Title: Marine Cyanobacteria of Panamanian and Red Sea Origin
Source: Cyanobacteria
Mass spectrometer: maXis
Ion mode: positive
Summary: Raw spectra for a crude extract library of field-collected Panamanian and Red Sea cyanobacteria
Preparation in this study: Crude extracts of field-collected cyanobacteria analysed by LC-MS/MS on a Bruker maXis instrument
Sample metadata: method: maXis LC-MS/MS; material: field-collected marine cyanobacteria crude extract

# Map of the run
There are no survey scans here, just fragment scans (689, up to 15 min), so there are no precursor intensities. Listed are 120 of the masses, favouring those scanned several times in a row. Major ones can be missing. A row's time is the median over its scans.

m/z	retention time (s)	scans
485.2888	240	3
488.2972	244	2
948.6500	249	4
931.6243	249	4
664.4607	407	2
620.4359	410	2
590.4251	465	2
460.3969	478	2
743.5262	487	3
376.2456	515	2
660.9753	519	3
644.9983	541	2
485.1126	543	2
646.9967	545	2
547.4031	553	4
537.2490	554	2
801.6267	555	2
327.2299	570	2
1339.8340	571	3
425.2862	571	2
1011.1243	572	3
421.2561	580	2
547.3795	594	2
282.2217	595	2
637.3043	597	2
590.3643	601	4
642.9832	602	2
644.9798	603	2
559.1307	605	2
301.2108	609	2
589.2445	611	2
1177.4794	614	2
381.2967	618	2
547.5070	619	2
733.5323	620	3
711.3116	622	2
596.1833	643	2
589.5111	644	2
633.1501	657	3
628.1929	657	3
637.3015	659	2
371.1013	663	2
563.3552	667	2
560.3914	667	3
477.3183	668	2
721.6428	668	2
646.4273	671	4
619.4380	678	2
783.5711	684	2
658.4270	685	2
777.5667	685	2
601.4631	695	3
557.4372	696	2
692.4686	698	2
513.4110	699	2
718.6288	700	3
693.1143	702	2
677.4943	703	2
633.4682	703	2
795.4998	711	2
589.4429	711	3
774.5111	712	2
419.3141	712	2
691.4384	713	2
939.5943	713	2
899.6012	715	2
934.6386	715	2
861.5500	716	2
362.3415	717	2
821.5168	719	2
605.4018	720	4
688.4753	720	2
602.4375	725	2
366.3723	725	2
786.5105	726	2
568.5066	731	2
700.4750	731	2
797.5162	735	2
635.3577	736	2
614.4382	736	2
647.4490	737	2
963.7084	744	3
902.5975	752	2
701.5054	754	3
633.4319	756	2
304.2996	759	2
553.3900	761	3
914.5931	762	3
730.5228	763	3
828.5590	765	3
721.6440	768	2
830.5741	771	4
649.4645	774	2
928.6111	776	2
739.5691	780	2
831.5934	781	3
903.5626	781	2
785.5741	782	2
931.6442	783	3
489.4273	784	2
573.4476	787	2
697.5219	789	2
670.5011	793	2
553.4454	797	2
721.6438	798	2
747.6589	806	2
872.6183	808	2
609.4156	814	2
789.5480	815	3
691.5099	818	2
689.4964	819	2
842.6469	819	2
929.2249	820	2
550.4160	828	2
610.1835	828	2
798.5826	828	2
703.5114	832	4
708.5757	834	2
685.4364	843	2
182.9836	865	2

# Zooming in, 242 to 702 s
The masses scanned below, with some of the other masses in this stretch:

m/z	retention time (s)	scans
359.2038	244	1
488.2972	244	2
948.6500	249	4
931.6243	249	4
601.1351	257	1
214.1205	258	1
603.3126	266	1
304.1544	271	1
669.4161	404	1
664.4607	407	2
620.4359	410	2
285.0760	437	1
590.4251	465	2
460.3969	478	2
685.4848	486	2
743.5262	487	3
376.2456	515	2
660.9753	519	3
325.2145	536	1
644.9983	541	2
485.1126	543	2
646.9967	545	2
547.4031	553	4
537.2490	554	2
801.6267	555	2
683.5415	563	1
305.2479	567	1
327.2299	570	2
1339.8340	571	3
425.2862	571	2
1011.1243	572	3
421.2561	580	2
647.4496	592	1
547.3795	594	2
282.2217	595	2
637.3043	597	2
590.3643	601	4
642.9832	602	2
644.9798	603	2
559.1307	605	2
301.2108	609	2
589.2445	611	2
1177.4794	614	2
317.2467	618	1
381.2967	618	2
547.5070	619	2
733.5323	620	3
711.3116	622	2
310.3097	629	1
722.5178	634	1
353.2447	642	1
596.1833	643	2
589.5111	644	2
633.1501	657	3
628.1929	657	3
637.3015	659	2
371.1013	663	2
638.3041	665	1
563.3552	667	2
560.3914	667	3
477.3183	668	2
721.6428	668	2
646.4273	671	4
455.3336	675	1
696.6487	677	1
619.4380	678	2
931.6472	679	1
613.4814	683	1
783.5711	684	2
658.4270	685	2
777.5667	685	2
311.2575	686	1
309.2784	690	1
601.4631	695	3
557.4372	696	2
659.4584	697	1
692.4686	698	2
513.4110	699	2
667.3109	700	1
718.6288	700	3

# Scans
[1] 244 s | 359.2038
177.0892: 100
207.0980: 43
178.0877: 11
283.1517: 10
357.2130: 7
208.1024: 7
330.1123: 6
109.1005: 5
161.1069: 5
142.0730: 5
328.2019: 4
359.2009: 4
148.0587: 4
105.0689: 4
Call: The ion is C14H27N6O5+. Confidence 0.97. Class: Organonitrogen compounds.
Peaks: 109.1005: C8H13+; 161.1069: C10H13N2+; 178.0877: C10H12NO2+; 207.0980: C7H15N2O5+; 283.1517: C11H19N6O3+ loss of C3H8O2; 359.2009: precursor

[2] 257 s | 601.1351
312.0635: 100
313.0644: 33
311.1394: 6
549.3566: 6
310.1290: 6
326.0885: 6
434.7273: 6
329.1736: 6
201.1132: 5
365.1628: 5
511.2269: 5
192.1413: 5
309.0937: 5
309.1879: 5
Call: Ion C36H22N2NaO6+, likely [2M+Na]+ of C18H11NO3; structure open. This ion alone may not settle the call. Confidence 0.75.
Peaks: 309.0937: C22H13O2+

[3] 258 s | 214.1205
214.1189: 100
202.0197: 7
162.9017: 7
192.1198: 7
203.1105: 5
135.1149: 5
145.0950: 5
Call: The ion is C12H17NNaO+. This ion alone may not settle the call.

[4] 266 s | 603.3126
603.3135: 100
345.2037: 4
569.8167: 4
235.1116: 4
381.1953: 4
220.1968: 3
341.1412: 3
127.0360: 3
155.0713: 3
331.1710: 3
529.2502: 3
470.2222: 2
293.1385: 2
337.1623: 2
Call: Ion formula probably C31H48NaO10+. This ion alone may not settle the call. Confidence 0.72.
Peaks: 127.0360: C4H8NaO3+; 155.0713: C8H11O3+; 341.1412: C13H25O10+; 381.1953: C20H29O7+; 603.3135: precursor

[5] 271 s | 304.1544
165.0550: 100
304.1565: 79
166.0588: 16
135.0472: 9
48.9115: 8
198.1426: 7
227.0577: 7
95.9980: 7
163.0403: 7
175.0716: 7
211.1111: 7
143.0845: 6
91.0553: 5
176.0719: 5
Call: Ion formula probably C17H22NO4+. Confidence 0.55.
Peaks: 91.0553: C7H7+; 143.0845: C11H11+; 163.0403: C9H7O3+; 165.0550: C9H9O3+; 176.0719: C10H10NO2+; 211.1111: C15H15O+ loss of C2H7NO3; 304.1565: precursor

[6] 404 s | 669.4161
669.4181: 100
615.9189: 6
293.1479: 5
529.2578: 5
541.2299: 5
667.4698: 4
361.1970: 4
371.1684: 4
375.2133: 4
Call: Ion C34H62NaO11+, likely [M+Na]+ of C34H62O11; structure open. This ion alone may not settle the call. Confidence 0.83.
Peaks: 375.2133: C20H32NaO5+; 529.2578: C24H42NaO11+; 669.4181: precursor

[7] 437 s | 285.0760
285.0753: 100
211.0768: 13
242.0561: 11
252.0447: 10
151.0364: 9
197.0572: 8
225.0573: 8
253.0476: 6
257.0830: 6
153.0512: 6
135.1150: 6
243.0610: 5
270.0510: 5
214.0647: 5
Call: The ion is C16H13O5+.

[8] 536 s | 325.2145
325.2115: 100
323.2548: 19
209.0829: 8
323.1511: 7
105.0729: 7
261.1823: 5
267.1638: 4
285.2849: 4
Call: The ion is C20H30NaO2+. This ion alone may not settle the call.

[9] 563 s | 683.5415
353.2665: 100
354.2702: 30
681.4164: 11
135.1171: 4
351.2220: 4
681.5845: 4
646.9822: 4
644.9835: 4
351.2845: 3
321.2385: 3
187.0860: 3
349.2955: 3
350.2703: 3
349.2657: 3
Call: Ion formula probably C38H76NaO8+. This ion alone may not settle the call. Confidence 0.69.
Peaks: 135.1171: C10H15+

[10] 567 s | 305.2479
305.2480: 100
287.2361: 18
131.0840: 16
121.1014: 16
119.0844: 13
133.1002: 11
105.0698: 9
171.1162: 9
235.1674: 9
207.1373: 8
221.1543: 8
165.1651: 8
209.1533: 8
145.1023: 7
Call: Tentatively the lipid FA 20:4 (C20H32O2, [M+H]+). Confidence 0.61.
Peaks: 105.0698: C8H9+; 119.0844: C9H11+; 121.1014: C9H13+; 131.0840: C10H11+; 133.1002: C10H13+; 145.1023: C11H13+; 165.1651: C12H21+; 207.1373: C13H19O2+ loss of C7H14; 209.1533: C13H21O2+ loss of C7H12; 221.1543: C14H21O2+ loss of C6H12; 235.1674: C15H23O2+ loss of C5H10; 287.2361: C20H31O+ loss of H2O; 305.2480: precursor

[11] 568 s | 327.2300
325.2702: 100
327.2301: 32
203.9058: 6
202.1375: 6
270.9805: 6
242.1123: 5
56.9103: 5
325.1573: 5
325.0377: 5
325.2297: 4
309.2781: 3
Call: Comes out with scan 10, and together they fit one molecule, C20H32O2, as [M+H]+ there and [M+Na]+ here. The ion is then C20H32NaO2+.

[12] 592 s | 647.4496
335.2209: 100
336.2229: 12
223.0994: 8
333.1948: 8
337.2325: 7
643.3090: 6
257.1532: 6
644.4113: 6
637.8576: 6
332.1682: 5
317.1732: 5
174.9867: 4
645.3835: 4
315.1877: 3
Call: Ion formula probably C36H64NaO8+. Confidence 0.80.
Peaks: 333.1948: C16H29O7+; 337.2325: C18H34NaO4+

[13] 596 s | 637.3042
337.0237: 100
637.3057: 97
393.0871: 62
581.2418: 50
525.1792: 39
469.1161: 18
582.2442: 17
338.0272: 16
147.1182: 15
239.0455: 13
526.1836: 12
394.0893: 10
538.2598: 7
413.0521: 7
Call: Ion formula probably C33H51O8P2+. Confidence 0.58.
Peaks: 147.1182: C11H15+; 393.0871: C15H23O8P2+; 413.0521: C17H19O8P2+; 469.1161: C21H27O8P2+; 525.1792: C25H35O8P2+; 581.2418: C29H43O8P2+ loss of C4H8; 637.3057: precursor
Ranked candidates for C33H50O8P2 [M+H]+: CC(C)(C)c1ccc(OP2(=O)OCC3(CO2)COP(=O)(Oc2ccc(C(C)(C)C)cc2C(C)(C)C)OC3)c(C(C)(C)C)c1 0.47; something else 0.53

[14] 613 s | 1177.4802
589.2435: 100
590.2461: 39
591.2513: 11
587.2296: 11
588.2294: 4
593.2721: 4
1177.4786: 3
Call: Ion formula probably C70H65N8O10+. This ion alone may not settle the call. Some main peaks are unassigned, so the spectrum may be mixed.

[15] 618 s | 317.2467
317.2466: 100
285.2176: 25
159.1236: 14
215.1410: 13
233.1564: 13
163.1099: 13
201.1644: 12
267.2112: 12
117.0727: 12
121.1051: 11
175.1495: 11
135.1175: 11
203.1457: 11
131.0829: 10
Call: Ion formula probably C21H33O2+.

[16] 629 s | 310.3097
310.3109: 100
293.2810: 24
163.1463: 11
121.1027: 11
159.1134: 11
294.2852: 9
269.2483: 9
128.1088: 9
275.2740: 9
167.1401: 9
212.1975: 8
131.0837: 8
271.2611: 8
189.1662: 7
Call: Ion formula probably C20H40NO+.

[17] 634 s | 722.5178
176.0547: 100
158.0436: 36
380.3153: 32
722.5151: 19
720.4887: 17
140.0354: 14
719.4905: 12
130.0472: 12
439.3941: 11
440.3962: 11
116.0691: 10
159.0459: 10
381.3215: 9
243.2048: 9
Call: Ion formula probably C41H72NO9+. Confidence 0.53.
Peaks: 116.0691: C5H10NO2+; 140.0354: C6H6NO3+; 158.0436: C6H8NO4+; 176.0547: C6H10NO5+; 380.3153: C23H42NO3+; 439.3941: C31H51O+; 722.5151: precursor

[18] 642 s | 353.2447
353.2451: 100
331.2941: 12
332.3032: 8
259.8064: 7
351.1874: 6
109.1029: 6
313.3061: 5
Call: The ion is C22H34NaO2+. This ion alone may not settle the call.

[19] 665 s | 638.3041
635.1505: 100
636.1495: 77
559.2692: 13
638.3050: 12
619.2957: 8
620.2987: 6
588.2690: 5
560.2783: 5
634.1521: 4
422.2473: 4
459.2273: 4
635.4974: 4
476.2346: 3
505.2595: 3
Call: Ion formula probably C37H41N4O6+. The selected precursor is its M+1 isotope peak.

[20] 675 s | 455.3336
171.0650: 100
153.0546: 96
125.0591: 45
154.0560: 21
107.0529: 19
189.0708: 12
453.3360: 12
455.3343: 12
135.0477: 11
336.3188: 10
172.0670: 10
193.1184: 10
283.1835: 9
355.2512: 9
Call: Ion formula probably C26H47O6+. This ion alone may not settle the call. Confidence 0.51.
Peaks: 125.0591: C7H9O2+; 153.0546: C8H9O3+; 171.0650: C8H11O4+; 355.2512: C20H35O5+; 455.3343: precursor

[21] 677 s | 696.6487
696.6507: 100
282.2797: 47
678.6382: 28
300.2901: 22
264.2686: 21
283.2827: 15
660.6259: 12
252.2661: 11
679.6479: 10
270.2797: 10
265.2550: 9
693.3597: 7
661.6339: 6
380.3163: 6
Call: Ion C43H86NO5+, likely [M+H]+ of C43H85NO5; structure open. Confidence 0.87.
Peaks: 252.2661: C17H34N+; 264.2686: C18H34N+; 265.2550: C18H33O+; 270.2797: C17H36NO+; 282.2797: C18H36NO+; 300.2901: C18H38NO2+; 380.3163: C23H42NO3+; 660.6259: C43H82NO3+ loss of 2 H2O; 678.6382: C43H84NO4+ loss of H2O; 696.6507: precursor

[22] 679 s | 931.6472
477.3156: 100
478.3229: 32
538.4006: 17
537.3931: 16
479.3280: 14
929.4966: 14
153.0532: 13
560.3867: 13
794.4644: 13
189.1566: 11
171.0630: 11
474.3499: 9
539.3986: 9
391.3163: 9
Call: Ion C52H92NaO12+, likely [2M+Na]+ of C26H46O6; structure open. This ion alone may not settle the call. Confidence 0.76.
Peaks: 171.0630: C6H12NaO4+; 537.3931: C33H54NaO4+; 539.3986: C31H55O7+

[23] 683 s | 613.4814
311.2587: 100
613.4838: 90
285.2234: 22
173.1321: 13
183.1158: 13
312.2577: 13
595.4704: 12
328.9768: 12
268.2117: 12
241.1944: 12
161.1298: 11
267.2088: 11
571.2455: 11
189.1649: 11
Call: Ion formula probably C39H65O5+.
Peaks: 173.1321: C13H17+; 183.1158: C14H15+; 189.1649: C14H21+; 241.1944: C18H25+; 267.2088: C20H27+; 285.2234: C20H29O+; 311.2587: C19H35O3+; 595.4704: C39H63O4+ loss of H2O; 613.4838: precursor

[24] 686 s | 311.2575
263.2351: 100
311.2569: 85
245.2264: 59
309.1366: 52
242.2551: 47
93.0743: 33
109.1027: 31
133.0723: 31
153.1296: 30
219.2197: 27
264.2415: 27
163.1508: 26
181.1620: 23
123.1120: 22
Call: Ion formula probably C19H35O3+. Possibly formed in the source. Some main peaks are unassigned, so the spectrum may be mixed.

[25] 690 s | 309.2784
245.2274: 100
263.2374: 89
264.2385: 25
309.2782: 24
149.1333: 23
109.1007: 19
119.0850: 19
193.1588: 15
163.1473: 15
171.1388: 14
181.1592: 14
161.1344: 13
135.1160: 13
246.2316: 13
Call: Ion C20H37O2+, likely [M+H]+ of C20H36O2; structure open. Confidence 0.83. Class: Fatty Acyls.
Peaks: 109.1007: C8H13+; 119.0850: C9H11+; 135.1160: C10H15+; 149.1333: C11H17+; 161.1344: C12H17+; 163.1473: C12H19+; 171.1388: C10H19O2+; 181.1592: C12H21O+; 193.1588: C13H21O+; 245.2274: C18H29+; 263.2374: C18H31O+ loss of C2H6O; 309.2782: precursor

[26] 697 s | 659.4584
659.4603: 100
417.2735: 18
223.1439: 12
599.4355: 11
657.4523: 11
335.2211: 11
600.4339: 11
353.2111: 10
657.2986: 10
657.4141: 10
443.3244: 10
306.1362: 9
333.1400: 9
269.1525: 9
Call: Ion formula probably C36H64N2NaO7+. This spectrum alone may not be enough to confirm it. Confidence 0.69.
Peaks: 599.4355: C34H60N2NaO5+ loss of C2H4O2; 659.4603: precursor

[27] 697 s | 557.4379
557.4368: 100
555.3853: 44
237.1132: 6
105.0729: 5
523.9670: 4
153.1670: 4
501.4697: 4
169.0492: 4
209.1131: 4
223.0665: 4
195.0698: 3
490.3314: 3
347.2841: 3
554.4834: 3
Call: The ion is C30H62NaO7+. This ion alone may not settle the call.

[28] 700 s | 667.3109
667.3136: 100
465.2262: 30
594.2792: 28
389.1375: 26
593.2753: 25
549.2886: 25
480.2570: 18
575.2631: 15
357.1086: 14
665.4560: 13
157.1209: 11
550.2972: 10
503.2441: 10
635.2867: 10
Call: Ion C38H43N4O7+, likely [M+H]+ of C38H42N4O7; structure open. A better scan would help confirm this. Confidence 0.76.
Peaks: 480.2570: C32H34NO3+; 575.2631: C35H35N4O4+ loss of C3H8O3; 593.2753: C35H37N4O5+ loss of C3H6O2; 594.2792: C37H40NO6+ loss of CH3N3O; 635.2867: C37H39N4O6+ loss of CH4O; 667.3136: precursor
Ranked candidates for C38H42N4O7 [M+H]+: COC(=O)CCC1=C(C)c2cc3[nH]c(cc4nc(cc5[nH]c(cc1n2)c(C)c5CCC(=O)OC)C(CCC(=O)OC)=C4C)c(C)c3C(C)=O 0.16; C=Cc1c2[nH]c(c1C)C=C1N=C(C(=C(O)C(=O)OC)C3=NC(=CC4=NC(=C2)C(C)=C4CC)C(C)=C3C(=O)OC)C(CCC(=O)OCC)C1C 0.04; CCC1=C(C)C2=NC1=CC1=C(C)C3=C(O)C(C)(C(=O)OC)C(=C4NC(=CC5=NC(=C2)C(CC(=O)OC)=C5C)C(C)C4CCC(=O)OC)C3=N1 0.03; something else 0.77

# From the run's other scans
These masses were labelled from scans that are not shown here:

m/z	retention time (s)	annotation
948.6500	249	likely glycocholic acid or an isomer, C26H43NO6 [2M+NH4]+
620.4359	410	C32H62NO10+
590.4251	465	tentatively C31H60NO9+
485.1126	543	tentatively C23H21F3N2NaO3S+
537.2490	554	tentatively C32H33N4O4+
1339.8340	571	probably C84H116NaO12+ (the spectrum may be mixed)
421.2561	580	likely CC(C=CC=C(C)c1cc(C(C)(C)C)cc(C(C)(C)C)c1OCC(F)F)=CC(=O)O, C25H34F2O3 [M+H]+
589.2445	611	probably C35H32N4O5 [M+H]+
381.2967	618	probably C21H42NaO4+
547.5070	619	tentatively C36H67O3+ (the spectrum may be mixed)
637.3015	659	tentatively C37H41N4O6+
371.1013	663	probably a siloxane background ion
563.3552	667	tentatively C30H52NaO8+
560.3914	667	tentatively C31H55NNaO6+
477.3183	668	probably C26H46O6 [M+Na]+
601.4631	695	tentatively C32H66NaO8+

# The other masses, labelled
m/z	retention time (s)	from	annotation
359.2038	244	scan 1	C14H27N6O5+
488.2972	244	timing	probably [M+Na]+ of the molecule that gives 948.6500 (likely glycocholic acid or an isomer)
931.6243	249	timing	probably [2M+H]+ of the molecule that gives 948.6500 (likely glycocholic acid or an isomer)
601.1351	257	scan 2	probably C18H11NO3 [2M+Na]+
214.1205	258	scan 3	probably C12H17NNaO+
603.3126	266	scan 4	tentatively C31H48NaO10+
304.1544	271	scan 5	tentatively C17H22NO4+
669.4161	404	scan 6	probably C34H62O11 [M+Na]+
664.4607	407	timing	probably [M+NH4]+ of the molecule that gives 669.4161 (C34H62O11)
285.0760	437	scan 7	probably C16H13O5+
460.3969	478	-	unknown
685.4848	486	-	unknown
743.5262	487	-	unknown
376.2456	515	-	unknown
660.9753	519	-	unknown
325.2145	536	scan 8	probably C20H30NaO2+
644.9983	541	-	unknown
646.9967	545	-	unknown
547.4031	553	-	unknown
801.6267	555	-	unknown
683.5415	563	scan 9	tentatively C38H76NaO8+
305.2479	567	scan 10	tentatively FA 20:4, C20H32O2 [M+H]+
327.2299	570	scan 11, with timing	probably [M+Na]+ of the molecule that gives 305.2479 (tentatively FA 20:4)
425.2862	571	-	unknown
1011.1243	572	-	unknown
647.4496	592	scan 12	tentatively C36H64NaO8+
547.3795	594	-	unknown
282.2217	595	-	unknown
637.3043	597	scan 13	tentatively C33H51O8P2+
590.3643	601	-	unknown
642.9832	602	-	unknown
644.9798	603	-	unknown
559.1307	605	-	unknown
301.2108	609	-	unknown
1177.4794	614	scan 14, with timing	probably [2M+H]+ of the molecule that gives 589.2445 (C35H32N4O5)
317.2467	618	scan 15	tentatively C21H33O2+
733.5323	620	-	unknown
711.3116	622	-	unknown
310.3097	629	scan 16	tentatively C20H40NO+
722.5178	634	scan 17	tentatively C41H72NO9+
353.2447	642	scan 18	probably C22H34NaO2+
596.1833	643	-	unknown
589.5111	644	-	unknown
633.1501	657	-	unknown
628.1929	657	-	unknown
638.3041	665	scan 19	perhaps an isotope peak of C37H41N4O6+
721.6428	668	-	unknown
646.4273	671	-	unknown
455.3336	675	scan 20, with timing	probably [M+H]+ of the molecule that gives 931.6472 (C26H46O6)
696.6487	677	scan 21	probably C43H85NO5 [M+H]+
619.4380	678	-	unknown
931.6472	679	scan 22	probably C26H46O6 [2M+Na]+
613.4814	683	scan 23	tentatively C39H65O5+
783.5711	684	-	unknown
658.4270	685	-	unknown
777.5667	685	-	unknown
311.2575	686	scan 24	tentatively C19H35O3+ (the spectrum may be mixed)
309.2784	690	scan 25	probably C20H36O2 [M+H]+
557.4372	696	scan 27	probably C30H62NaO7+
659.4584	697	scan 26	tentatively C36H64N2NaO7+
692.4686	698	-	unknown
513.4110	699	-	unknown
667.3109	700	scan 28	probably C38H42N4O7 [M+H]+
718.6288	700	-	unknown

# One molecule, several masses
- At 249 s, 3 masses probably come from one molecule, likely glycocholic acid or an isomer (C26H43NO6): 948.6500 [2M+NH4]+, 488.2972 [M+Na]+ and 931.6243 [2M+H]+.
- At 404 s, 2 masses probably come from one molecule, C34H62O11: 669.4161 [M+Na]+ and 664.4607 [M+NH4]+.
- At 567 s, 2 masses probably come from one molecule, tentatively FA 20:4 (C20H32O2): 305.2479 [M+H]+ and 327.2299 [M+Na]+.
- At 611 s, 2 masses probably come from one molecule, C35H32N4O5: 589.2445 [M+H]+ and 1177.4794 [2M+H]+.
- At 679 s, 2 masses probably come from one molecule, C26H46O6: 931.6472 [2M+Na]+ and 455.3336 [M+H]+.